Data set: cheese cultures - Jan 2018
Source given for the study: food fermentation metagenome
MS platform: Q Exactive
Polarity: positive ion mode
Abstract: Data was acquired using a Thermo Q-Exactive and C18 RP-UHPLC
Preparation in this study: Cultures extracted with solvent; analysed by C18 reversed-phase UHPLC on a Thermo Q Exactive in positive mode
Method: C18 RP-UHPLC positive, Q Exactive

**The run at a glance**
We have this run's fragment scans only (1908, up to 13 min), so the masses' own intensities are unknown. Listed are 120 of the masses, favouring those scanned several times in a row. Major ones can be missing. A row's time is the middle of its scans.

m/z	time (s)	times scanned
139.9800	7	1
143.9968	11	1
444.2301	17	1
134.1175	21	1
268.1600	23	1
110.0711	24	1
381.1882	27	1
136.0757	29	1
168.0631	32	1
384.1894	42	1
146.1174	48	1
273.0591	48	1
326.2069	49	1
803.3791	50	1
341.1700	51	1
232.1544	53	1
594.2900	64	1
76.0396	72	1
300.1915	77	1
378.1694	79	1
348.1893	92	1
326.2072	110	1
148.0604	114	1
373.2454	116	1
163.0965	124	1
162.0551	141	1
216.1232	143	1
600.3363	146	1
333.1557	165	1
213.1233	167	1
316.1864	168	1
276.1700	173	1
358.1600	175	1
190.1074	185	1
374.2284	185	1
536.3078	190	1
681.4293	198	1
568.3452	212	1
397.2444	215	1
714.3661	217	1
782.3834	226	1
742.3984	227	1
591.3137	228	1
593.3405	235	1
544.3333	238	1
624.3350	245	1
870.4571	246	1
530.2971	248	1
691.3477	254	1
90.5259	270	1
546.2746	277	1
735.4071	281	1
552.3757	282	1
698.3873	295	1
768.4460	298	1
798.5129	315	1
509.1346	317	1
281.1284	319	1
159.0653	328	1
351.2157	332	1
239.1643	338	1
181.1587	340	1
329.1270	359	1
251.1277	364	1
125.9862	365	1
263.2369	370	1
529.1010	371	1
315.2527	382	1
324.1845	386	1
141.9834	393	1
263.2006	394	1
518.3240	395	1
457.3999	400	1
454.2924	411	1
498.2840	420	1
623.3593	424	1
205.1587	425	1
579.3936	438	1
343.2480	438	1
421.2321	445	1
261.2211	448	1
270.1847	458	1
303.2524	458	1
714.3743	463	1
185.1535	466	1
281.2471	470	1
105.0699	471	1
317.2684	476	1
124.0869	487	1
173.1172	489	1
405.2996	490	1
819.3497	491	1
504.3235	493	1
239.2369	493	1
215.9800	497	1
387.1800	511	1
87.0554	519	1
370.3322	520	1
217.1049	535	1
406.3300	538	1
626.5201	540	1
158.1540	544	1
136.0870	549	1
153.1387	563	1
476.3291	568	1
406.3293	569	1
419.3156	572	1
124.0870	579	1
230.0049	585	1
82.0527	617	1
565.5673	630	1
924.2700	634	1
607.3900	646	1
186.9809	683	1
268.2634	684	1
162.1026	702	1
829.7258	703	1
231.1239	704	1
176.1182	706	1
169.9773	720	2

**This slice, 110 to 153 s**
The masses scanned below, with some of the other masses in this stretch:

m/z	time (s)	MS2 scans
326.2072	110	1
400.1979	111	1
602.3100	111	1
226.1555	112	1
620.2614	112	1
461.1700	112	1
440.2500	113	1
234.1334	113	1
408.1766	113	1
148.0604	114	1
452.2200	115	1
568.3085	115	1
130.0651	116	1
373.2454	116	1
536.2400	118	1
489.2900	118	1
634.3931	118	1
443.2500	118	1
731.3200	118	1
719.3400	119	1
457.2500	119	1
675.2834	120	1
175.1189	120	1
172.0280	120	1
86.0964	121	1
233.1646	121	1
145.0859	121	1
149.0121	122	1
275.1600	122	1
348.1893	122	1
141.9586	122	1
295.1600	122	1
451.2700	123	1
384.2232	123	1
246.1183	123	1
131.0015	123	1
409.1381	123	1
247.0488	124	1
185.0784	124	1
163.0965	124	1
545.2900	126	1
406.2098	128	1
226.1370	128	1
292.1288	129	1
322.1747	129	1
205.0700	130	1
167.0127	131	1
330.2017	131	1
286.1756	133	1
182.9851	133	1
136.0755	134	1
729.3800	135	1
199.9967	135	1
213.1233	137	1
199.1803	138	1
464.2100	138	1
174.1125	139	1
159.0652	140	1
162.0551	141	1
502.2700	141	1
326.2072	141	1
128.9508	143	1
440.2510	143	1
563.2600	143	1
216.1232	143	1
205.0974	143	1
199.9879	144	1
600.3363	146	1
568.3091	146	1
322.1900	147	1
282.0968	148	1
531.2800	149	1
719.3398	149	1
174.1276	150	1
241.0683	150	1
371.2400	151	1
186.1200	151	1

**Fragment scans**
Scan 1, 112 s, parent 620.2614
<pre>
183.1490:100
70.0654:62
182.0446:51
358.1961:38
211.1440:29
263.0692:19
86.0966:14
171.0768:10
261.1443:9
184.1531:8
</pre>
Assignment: By mass alone: 171.0768 C7H11N2O3+, 86.0966 C5H12N+, 70.0654 C4H8N+.

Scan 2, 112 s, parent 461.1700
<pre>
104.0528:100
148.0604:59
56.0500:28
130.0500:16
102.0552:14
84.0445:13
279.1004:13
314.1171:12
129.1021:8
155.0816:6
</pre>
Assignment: By mass alone: 155.0816 C7H11N2O2+, 148.0604 C5H10NO4+, 130.0500 C5H8NO3+, 129.1021 C6H13N2O+, 102.0552 C4H8NO2+, 84.0445 C4H6NO+, 56.0500 C3H6N+. Ranked ion formulas (unconfirmed): C18H29N4O8S+, score 0.16.

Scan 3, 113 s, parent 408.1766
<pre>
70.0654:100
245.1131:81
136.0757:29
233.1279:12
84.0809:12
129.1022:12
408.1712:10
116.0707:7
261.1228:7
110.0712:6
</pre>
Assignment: [M+H]+ of C19H25N3O7; a weak lead is Tyr-Pro-Glu, NC(Cc1ccc(O)cc1)C(=O)N1CCCC1C(=O)NC(CCC(=O)O)C(=O)O or something close to it.
Chance of each structure for C19H25N3O7 [M+H]+:
Tyr-Pro-Glu, NC(Cc1ccc(O)cc1)C(=O)N1CCCC1C(=O)NC(CCC(=O)O)C(=O)O 45%
none of these 55%
Peak assignments:
261.1228 C14H17N2O3+ loss of C5H9NO4
245.1131 C10H17N2O5+ loss of C9H9NO2
233.1279 C13H17N2O2+ loss of C6H9NO5
136.0757 C8H10NO+
129.1022 C6H13N2O+
116.0707 C5H10NO2+
110.0712 C5H8N3+
84.0809 C5H10N+
70.0654 C4H8N+

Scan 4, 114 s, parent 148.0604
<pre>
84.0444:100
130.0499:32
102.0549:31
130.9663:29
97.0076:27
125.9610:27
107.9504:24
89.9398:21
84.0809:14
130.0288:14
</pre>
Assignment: [M+H]+ of C5H9NO4; a weak lead is glutamic acid, NC(CCC(=O)O)C(=O)O or something close to it.

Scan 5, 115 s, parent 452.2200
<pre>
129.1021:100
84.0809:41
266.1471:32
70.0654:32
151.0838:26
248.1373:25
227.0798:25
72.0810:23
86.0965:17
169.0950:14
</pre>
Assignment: By mass alone: 129.1021 C6H13N2O+, 86.0965 C5H12N+, 84.0809 C5H10N+, 72.0810 C4H10N+, 70.0654 C4H8N+.

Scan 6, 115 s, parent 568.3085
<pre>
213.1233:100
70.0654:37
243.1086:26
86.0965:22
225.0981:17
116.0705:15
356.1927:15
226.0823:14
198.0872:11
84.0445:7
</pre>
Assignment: [M+H]+ of C25H41N7O8; a weak lead is CCC(C)C(NC(=O)C(CC(N)=O)NC(=O)C(N)CCC(N)=O)C(=O)N1CCCC1C(=O)N1CCCC1C(=O)O or something close to it.
Chance of each structure for C25H41N7O8 [M+H]+:
CCC(C)C(NC(=O)C(CC(N)=O)NC(=O)C(N)CCC(N)=O)C(=O)N1CCCC1C(=O)N1CCCC1C(=O)O 17%
CC(C)CC(NC(=O)C(CC(N)=O)NC(=O)C(N)CCC(N)=O)C(=O)N1CCCC1C(=O)N1CCCC1C(=O)O (in silico) 4%
none of these 79%
Peak assignments:
356.1927 C15H26N5O5+
243.1086 C9H15N4O4+
226.0823 C9H12N3O4+
225.0981 C9H13N4O3+
213.1233 C10H17N2O3+
198.0872 C8H12N3O3+
116.0705 C5H10NO2+
86.0965 C5H12N+
84.0445 C4H6NO+
70.0654 C4H8N+

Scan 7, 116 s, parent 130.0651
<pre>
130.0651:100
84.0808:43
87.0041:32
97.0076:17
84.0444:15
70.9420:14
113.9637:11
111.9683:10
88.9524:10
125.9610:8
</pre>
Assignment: Best ion formula, uncertain: C9H8N+. This spectrum alone may not be enough to confirm it. Some main peaks are unassigned, so the spectrum may be mixed.

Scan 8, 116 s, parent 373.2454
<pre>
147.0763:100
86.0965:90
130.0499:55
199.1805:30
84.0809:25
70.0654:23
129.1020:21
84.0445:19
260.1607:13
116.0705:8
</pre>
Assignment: [M+H]+ of C17H32N4O5; a weak lead is Ile-Ile-Gln, CCC(C)C(N)C(=O)NC(C(=O)NC(CCC(N)=O)C(=O)O)C(C)CC or something close to it. Likely class: Polypeptides.
Chance of each structure for C17H32N4O5 [M+H]+:
Ile-Ile-Gln, CCC(C)C(N)C(=O)NC(C(=O)NC(CCC(N)=O)C(=O)O)C(C)CC 12%
Ile-Leu-Gln, CCC(C)C(N)C(=O)NC(CC(C)C)C(=O)NC(CCC(N)=O)C(=O)O 4%
Leu-Leu-Gln, CC(C)CC(N)C(=O)NC(CC(C)C)C(=O)NC(CCC(N)=O)C(=O)O 3%
none of these 81%
Peak assignments:
260.1607 C11H22N3O4+ loss of C6H11NO
199.1805 C11H23N2O+ loss of C6H10N2O4
147.0763 C5H11N2O3+
130.0499 C5H8NO3+
129.1020 C6H13N2O+
116.0705 C5H10NO2+
86.0965 C5H12N+
84.0809 C5H10N+
84.0445 C4H6NO+
70.0654 C4H8N+

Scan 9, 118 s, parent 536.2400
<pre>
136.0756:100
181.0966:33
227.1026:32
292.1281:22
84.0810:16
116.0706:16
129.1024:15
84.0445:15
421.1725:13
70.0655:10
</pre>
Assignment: By mass alone: 136.0756 C8H10NO+, 129.1024 C6H13N2O+, 116.0706 C5H10NO2+, 84.0810 C5H10N+, 84.0445 C4H6NO+, 70.0655 C4H8N+.

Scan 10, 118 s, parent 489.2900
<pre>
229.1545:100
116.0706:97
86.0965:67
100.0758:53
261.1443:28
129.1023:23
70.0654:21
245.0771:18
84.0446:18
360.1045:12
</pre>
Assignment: By mass alone: 129.1023 C6H13N2O+, 116.0706 C5H10NO2+, 100.0758 C5H10NO+, 86.0965 C5H12N+, 84.0446 C4H6NO+, 70.0654 C4H8N+.

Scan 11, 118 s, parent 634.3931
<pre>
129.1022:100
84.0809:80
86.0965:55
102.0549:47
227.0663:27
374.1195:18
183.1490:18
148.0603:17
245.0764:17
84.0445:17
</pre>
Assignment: By mass alone: 129.1022 C6H13N2O+, 102.0549 C4H8NO2+, 86.0965 C5H12N+, 84.0809 C5H10N+, 84.0445 C4H6NO+.

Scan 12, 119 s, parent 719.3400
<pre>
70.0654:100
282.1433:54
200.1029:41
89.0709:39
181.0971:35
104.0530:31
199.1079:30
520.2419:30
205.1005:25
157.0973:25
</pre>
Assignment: By mass alone: 157.0973 C7H13N2O2+, 89.0709 C3H9N2O+, 70.0654 C4H8N+.

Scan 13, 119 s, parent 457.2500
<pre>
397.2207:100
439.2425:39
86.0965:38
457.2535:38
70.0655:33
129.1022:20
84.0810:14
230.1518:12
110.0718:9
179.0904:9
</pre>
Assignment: By mass alone: 129.1022 C6H13N2O+, 86.0965 C5H12N+, 84.0810 C5H10N+, 70.0655 C4H8N+.

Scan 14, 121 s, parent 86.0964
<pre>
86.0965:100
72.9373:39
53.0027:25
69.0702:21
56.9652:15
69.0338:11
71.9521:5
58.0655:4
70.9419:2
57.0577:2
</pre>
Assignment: Composition C5H12N+; not identified further.

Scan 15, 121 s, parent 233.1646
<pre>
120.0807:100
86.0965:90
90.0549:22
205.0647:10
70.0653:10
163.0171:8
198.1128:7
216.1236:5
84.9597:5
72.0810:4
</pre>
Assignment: Best ion formula, uncertain: C14H21N2O+.
Chance of each structure for C14H20N2O [M+H]+:
2-amino-3-phenyl-1-piperidin-1-ylpropan-1-one, NC(Cc1ccccc1)C(=O)N1CCCCC1 28%
2-amino-1-(2,3-dihydroindol-1-yl)-4-methylpentan-1-one, CC(C)CC(N)C(=O)N1CCc2ccccc21 4%
none of these 68%
Peak assignments:
120.0807 C8H10N+ loss of C6H11NO
86.0965 C5H12N+ loss of C9H9NO
72.0810 C4H10N+ loss of C10H11NO
70.0653 C4H8N+ loss of C10H13NO

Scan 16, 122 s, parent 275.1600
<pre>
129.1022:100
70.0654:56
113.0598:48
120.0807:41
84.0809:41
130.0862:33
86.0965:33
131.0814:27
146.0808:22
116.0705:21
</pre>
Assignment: Likely formula C12H22N2O5 ([M+H]+, ion C12H23N2O5+).
Peak assignments:
146.0808 C6H12NO3+ loss of C6H11NO2
131.0814 C5H11N2O2+ loss of C7H12O3
130.0862 C6H12NO2+ loss of C6H11NO3
129.1022 C6H13N2O+ loss of C6H10O4
120.0807 C8H10N+
116.0705 C5H10NO2+ loss of C7H13NO3
113.0598 C6H9O2+ loss of C6H14N2O3
86.0965 C5H12N+ loss of C7H11NO5
84.0809 C5H10N+ loss of C7H13NO5
70.0654 C4H8N+

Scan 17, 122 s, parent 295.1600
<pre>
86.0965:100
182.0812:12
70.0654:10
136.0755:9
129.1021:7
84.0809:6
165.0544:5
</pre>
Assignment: By mass alone: 136.0755 C8H10NO+, 129.1021 C6H13N2O+, 86.0965 C5H12N+, 84.0809 C5H10N+, 70.0654 C4H8N+. Ranked ion formulas (unconfirmed): C10H23N4O6+, score 0.09.

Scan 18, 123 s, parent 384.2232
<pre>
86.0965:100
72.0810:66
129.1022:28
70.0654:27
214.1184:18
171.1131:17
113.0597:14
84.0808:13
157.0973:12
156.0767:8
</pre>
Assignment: Best ion formula, uncertain: C17H30N5O5+.
Chance of each structure for C17H29N5O5 [M+H]+:
CCC(C)C1NC(=O)CNC(=O)CNC(=O)C(C(C)C)NC(=O)CNC1=O (in silico) 5%
CCC(C)C1NC(=O)CNC(=O)C(C(C)C)NC(=O)CNC(=O)CNC1=O (in silico) 5%
none of these 90%
Peak assignments:
214.1184 C9H16N3O3+ loss of C8H14N2O2
171.1131 C8H15N2O2+
157.0973 C7H13N2O2+
156.0767 C6H10N3O2+
129.1022 C6H13N2O+
113.0597 C6H9O2+
86.0965 C5H12N+
84.0808 C5H10N+
72.0810 C4H10N+
70.0654 C4H8N+

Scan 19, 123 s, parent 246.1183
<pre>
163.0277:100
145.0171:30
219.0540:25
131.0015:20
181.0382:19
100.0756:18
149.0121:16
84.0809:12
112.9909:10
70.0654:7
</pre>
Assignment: No annotation.

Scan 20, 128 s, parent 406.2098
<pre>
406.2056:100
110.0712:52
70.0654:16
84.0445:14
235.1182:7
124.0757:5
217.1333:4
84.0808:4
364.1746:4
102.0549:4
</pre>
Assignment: By mass alone: 124.0757 C7H10NO+, 110.0712 C5H8N3+, 102.0549 C4H8NO2+, 84.0808 C5H10N+, 84.0445 C4H6NO+, 70.0654 C4H8N+.

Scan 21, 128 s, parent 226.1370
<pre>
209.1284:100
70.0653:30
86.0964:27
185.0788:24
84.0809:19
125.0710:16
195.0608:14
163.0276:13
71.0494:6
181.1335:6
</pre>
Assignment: By mass alone: 86.0964 C5H12N+, 84.0809 C5H10N+, 70.0653 C4H8N+.

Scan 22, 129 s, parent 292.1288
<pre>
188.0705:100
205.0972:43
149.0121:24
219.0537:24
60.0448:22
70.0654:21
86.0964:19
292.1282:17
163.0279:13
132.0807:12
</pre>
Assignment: Likely NC(CO)C(=O)NC(Cc1c[nH]c2ccccc12)C(=O)O or a close isomer (C14H17N3O4, [M+H]+).
Peak assignments:
292.1282 C14H18N3O4+ precursor
205.0972 C11H13N2O2+ loss of C3H5NO2
188.0705 C11H10NO2+ loss of C3H8N2O2
132.0807 C9H10N+ loss of C5H8N2O4
86.0964 C5H12N+
70.0654 C4H8N+
60.0448 C2H6NO+

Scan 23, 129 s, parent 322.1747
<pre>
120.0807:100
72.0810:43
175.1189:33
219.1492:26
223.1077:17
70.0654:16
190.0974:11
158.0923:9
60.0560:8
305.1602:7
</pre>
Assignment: [M+H]+ of C16H23N3O4; a weak lead is Val-Phe-Gly, CC(C)C(N)C(=O)NC(Cc1ccccc1)C(=O)NCC(=O)O or something close to it. Likely class: Polypeptides.
Peak assignments:
223.1077 C11H15N2O3+ loss of C5H9NO
219.1492 C13H19N2O+ loss of C3H5NO3
190.0974 C10H12N3O+ loss of C6H12O3
158.0923 C6H12N3O2+ loss of C10H12O2
120.0807 C8H10N+
72.0810 C4H10N+
70.0654 C4H8N+

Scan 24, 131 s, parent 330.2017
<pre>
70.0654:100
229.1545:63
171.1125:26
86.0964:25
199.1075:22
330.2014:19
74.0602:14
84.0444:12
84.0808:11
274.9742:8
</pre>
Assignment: Likely formula C15H27N3O5 ([M+H]+, ion C15H28N3O5+). Likely class: Carboxylic acids and derivatives.
Chance of each structure for C15H27N3O5 [M+H]+:
Thr-Pro-Ile, CCC(C)C(NC(=O)C1CCCN1C(=O)C(N)C(C)O)C(=O)O 27%
Thr-Pro-Leu, CC(C)CC(NC(=O)C1CCCN1C(=O)C(N)C(C)O)C(=O)O 15%
none of these 58%
Peak assignments:
330.2014 C15H28N3O5+ precursor
229.1545 C11H21N2O3+ loss of C4H7NO2
199.1075 C9H15N2O3+ loss of C6H13NO2
171.1125 C8H15N2O2+ loss of C7H13NO3
86.0964 C5H12N+
84.0808 C5H10N+
84.0444 C4H6NO+
74.0602 C3H8NO+
70.0654 C4H8N+

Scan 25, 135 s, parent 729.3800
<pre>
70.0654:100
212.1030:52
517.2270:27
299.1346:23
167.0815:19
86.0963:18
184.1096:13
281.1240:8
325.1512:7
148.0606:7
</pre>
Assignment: Likely formula C31H52N8O12 ([M+H]+, ion C31H53N8O12+).
Peak assignments:
212.1030 C9H14N3O3+
167.0815 C8H11N2O2+
148.0606 C5H10NO4+
86.0963 C5H12N+
70.0654 C4H8N+

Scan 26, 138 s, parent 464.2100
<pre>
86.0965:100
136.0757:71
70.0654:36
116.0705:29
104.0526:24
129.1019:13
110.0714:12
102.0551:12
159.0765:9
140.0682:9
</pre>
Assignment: By mass alone: 159.0765 C6H11N2O3+, 136.0757 C8H10NO+, 116.0705 C5H10NO2+, 110.0714 C5H8N3+, 102.0551 C4H8NO2+, 86.0965 C5H12N+, 70.0654 C4H8N+.

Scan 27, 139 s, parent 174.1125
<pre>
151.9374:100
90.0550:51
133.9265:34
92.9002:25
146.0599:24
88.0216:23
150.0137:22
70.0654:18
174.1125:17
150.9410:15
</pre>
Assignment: Likely formula C8H15NO3 ([M+H]+, ion C8H16NO3+). Some main peaks are unassigned, so the spectrum may be mixed.

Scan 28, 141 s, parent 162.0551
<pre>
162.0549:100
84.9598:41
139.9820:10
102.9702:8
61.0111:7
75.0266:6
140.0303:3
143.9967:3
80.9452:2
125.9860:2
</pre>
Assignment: Likely metal adduct ion.

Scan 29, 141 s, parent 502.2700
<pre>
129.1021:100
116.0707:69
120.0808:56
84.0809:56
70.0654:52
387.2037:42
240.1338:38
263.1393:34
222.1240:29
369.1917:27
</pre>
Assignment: By mass alone: 129.1021 C6H13N2O+, 120.0808 C8H10N+, 116.0707 C5H10NO2+, 84.0809 C5H10N+, 70.0654 C4H8N+.

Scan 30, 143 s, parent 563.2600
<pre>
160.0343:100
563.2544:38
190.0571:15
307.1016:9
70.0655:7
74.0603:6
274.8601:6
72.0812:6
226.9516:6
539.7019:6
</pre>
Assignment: By mass alone: 74.0603 C3H8NO+, 72.0812 C4H10N+, 70.0655 C4H8N+.

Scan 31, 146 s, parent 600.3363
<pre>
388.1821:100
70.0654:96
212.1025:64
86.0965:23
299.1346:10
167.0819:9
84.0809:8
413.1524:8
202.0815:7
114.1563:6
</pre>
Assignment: By mass alone: 167.0819 C8H11N2O2+, 86.0965 C5H12N+, 84.0809 C5H10N+, 70.0654 C4H8N+.

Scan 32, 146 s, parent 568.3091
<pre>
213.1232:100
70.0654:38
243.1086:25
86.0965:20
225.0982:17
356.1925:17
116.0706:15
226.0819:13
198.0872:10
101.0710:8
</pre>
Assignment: [M+H]+ of C25H41N7O8; a weak lead is CCC(C)C(NC(=O)C(CC(N)=O)NC(=O)C(N)CCC(N)=O)C(=O)N1CCCC1C(=O)N1CCCC1C(=O)O or something close to it.
Chance of each structure for C25H41N7O8 [M+H]+:
CCC(C)C(NC(=O)C(CC(N)=O)NC(=O)C(N)CCC(N)=O)C(=O)N1CCCC1C(=O)N1CCCC1C(=O)O 22%
CC(C)CC(NC(=O)C(CC(N)=O)NC(=O)C(N)CCC(N)=O)C(=O)N1CCCC1C(=O)N1CCCC1C(=O)O (in silico) 4%
none of these 74%
Peak assignments:
356.1925 C15H26N5O5+
243.1086 C9H15N4O4+
226.0819 C9H12N3O4+
225.0982 C9H13N4O3+
213.1232 C10H17N2O3+
198.0872 C8H12N3O3+
116.0706 C5H10NO2+
101.0710 C4H9N2O+
86.0965 C5H12N+
70.0654 C4H8N+

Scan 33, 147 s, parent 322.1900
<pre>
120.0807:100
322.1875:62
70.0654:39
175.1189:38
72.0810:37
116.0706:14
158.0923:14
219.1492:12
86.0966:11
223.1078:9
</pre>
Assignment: By mass alone: 158.0923 C6H12N3O2+, 120.0807 C8H10N+, 116.0706 C5H10NO2+, 86.0966 C5H12N+, 72.0810 C4H10N+, 70.0654 C4H8N+.

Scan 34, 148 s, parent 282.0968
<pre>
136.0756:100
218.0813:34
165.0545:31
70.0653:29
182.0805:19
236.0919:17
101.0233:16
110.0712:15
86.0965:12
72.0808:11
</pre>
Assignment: Likely O=C(O)CCC(=O)NC(Cc1ccc(O)cc1)C(=O)O (C13H15NO6, [M+H]+). Likely class: Carboxylic acids and derivatives.
Chance of each structure for C13H15NO6 [M+H]+:
O=C(O)CCC(=O)NC(Cc1ccc(O)cc1)C(=O)O 71%
none of these 29%
Peak assignments:
236.0919 C12H14NO4+ loss of CH2O2
218.0813 C12H12NO3+ loss of CH2O2 + H2O
182.0805 C9H12NO3+ (piece *NC(Cc1ccc(O)cc1)C(=O)O)
165.0545 C9H9O3+ (piece *C(Cc1ccc(O)cc1)C(=O)O)
136.0756 C8H10NO+ tyrosine immonium
101.0233 C4H5O3+ (piece *C(=O)CCC(=O)O)
86.0965 C5H12N+ loss of C8H4O6
72.0808 C4H10N+
70.0653 C4H8N+

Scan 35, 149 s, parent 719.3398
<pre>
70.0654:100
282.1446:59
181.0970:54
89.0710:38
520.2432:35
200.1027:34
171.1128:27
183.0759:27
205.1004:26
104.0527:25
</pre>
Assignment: By mass alone: 171.1128 C8H15N2O2+, 89.0710 C3H9N2O+, 70.0654 C4H8N+.

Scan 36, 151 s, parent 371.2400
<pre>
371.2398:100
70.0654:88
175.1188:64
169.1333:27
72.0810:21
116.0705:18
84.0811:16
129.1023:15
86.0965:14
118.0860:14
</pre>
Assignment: [M+H]+ of C16H30N6O4; a weak lead is prolylvalylarginine, CC(C)C(NC(=O)C1CCCN1)C(=O)NC(CCCN=C(N)N)C(=O)O or something close to it.
Peak assignments:
371.2398 C16H31N6O4+ precursor
175.1188 C6H15N4O2+ loss of C10H16N2O2
169.1333 C9H17N2O+
129.1023 C6H13N2O+
118.0860 C5H12NO2+
116.0705 C5H10NO2+
86.0965 C5H12N+
84.0811 C5H10N+
72.0810 C4H10N+
70.0654 C4H8N+

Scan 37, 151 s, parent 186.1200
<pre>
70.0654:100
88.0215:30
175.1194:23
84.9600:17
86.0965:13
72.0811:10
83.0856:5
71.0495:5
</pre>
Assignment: By mass alone: 86.0965 C5H12N+, 72.0811 C4H10N+.

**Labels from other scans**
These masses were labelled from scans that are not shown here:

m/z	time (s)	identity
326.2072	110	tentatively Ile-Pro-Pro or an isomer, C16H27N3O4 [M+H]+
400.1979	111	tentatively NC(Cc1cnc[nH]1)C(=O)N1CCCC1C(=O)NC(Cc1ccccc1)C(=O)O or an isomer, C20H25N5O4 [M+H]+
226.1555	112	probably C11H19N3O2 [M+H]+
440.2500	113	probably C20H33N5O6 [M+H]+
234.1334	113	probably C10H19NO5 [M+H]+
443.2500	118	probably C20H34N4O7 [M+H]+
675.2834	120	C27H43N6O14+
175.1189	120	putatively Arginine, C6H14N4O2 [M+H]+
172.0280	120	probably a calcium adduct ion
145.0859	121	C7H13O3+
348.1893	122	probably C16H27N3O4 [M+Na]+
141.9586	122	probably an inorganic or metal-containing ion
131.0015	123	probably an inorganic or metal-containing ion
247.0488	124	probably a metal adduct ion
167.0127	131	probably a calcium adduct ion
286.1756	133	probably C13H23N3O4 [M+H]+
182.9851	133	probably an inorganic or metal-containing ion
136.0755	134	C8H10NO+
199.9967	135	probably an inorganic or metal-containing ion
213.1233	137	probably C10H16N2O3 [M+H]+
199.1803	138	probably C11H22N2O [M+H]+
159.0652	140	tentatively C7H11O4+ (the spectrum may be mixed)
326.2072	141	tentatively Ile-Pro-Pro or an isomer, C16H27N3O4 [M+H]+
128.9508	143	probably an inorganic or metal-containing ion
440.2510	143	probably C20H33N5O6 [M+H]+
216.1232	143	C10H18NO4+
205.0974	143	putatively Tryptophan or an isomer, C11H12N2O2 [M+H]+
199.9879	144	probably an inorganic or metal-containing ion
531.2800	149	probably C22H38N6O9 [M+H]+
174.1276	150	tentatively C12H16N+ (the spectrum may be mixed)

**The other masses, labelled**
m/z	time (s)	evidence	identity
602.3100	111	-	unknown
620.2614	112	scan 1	unknown
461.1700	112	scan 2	unknown
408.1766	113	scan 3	tentatively Tyr-Pro-Glu or an isomer, C19H25N3O7 [M+H]+
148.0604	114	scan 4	tentatively glutamic acid or an isomer, C5H9NO4 [M+H]+
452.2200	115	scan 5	unknown
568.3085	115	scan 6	tentatively CCC(C)C(NC(=O)C(CC(N)=O)NC(=O)C(N)CCC(N)=O)C(=O)N1CCCC1C(=O)N1CCCC1C(=O)O or an isomer, C25H41N7O8 [M+H]+
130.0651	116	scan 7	tentatively C9H8N+ (the spectrum may be mixed)
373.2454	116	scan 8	tentatively Ile-Ile-Gln or an isomer, C17H32N4O5 [M+H]+
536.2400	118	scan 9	unknown
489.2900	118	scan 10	unknown
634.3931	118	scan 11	unknown
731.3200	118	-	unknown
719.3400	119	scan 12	unknown
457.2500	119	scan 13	unknown
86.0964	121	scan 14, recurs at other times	probably C5H12N+ (perhaps background, or a peak's tail)
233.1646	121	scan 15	tentatively C14H21N2O+
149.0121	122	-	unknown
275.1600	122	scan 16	probably C12H22N2O5 [M+H]+
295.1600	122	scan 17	unknown
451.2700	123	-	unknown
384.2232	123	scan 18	tentatively C17H30N5O5+
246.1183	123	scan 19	unknown
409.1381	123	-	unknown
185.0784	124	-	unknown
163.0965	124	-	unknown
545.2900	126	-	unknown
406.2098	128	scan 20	unknown
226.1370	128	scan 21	unknown
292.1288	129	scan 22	likely NC(CO)C(=O)NC(Cc1c[nH]c2ccccc12)C(=O)O or an isomer, C14H17N3O4 [M+H]+
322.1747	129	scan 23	tentatively Val-Phe-Gly or an isomer, C16H23N3O4 [M+H]+
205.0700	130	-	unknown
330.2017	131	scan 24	probably C15H27N3O5 [M+H]+
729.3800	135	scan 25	probably C31H52N8O12 [M+H]+
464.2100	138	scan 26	unknown
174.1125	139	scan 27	probably C8H15NO3 [M+H]+ (the spectrum may be mixed)
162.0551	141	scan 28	probably a metal adduct ion
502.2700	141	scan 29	unknown
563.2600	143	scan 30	unknown
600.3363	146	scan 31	unknown
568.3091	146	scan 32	tentatively CCC(C)C(NC(=O)C(CC(N)=O)NC(=O)C(N)CCC(N)=O)C(=O)N1CCCC1C(=O)N1CCCC1C(=O)O or an isomer, C25H41N7O8 [M+H]+
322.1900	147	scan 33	unknown
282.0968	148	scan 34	likely O=C(O)CCC(=O)NC(Cc1ccc(O)cc1)C(=O)O, C13H15NO6 [M+H]+
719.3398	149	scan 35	unknown
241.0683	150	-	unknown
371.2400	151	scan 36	tentatively prolylvalylarginine or an isomer, C16H30N6O4 [M+H]+
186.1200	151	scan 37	unknown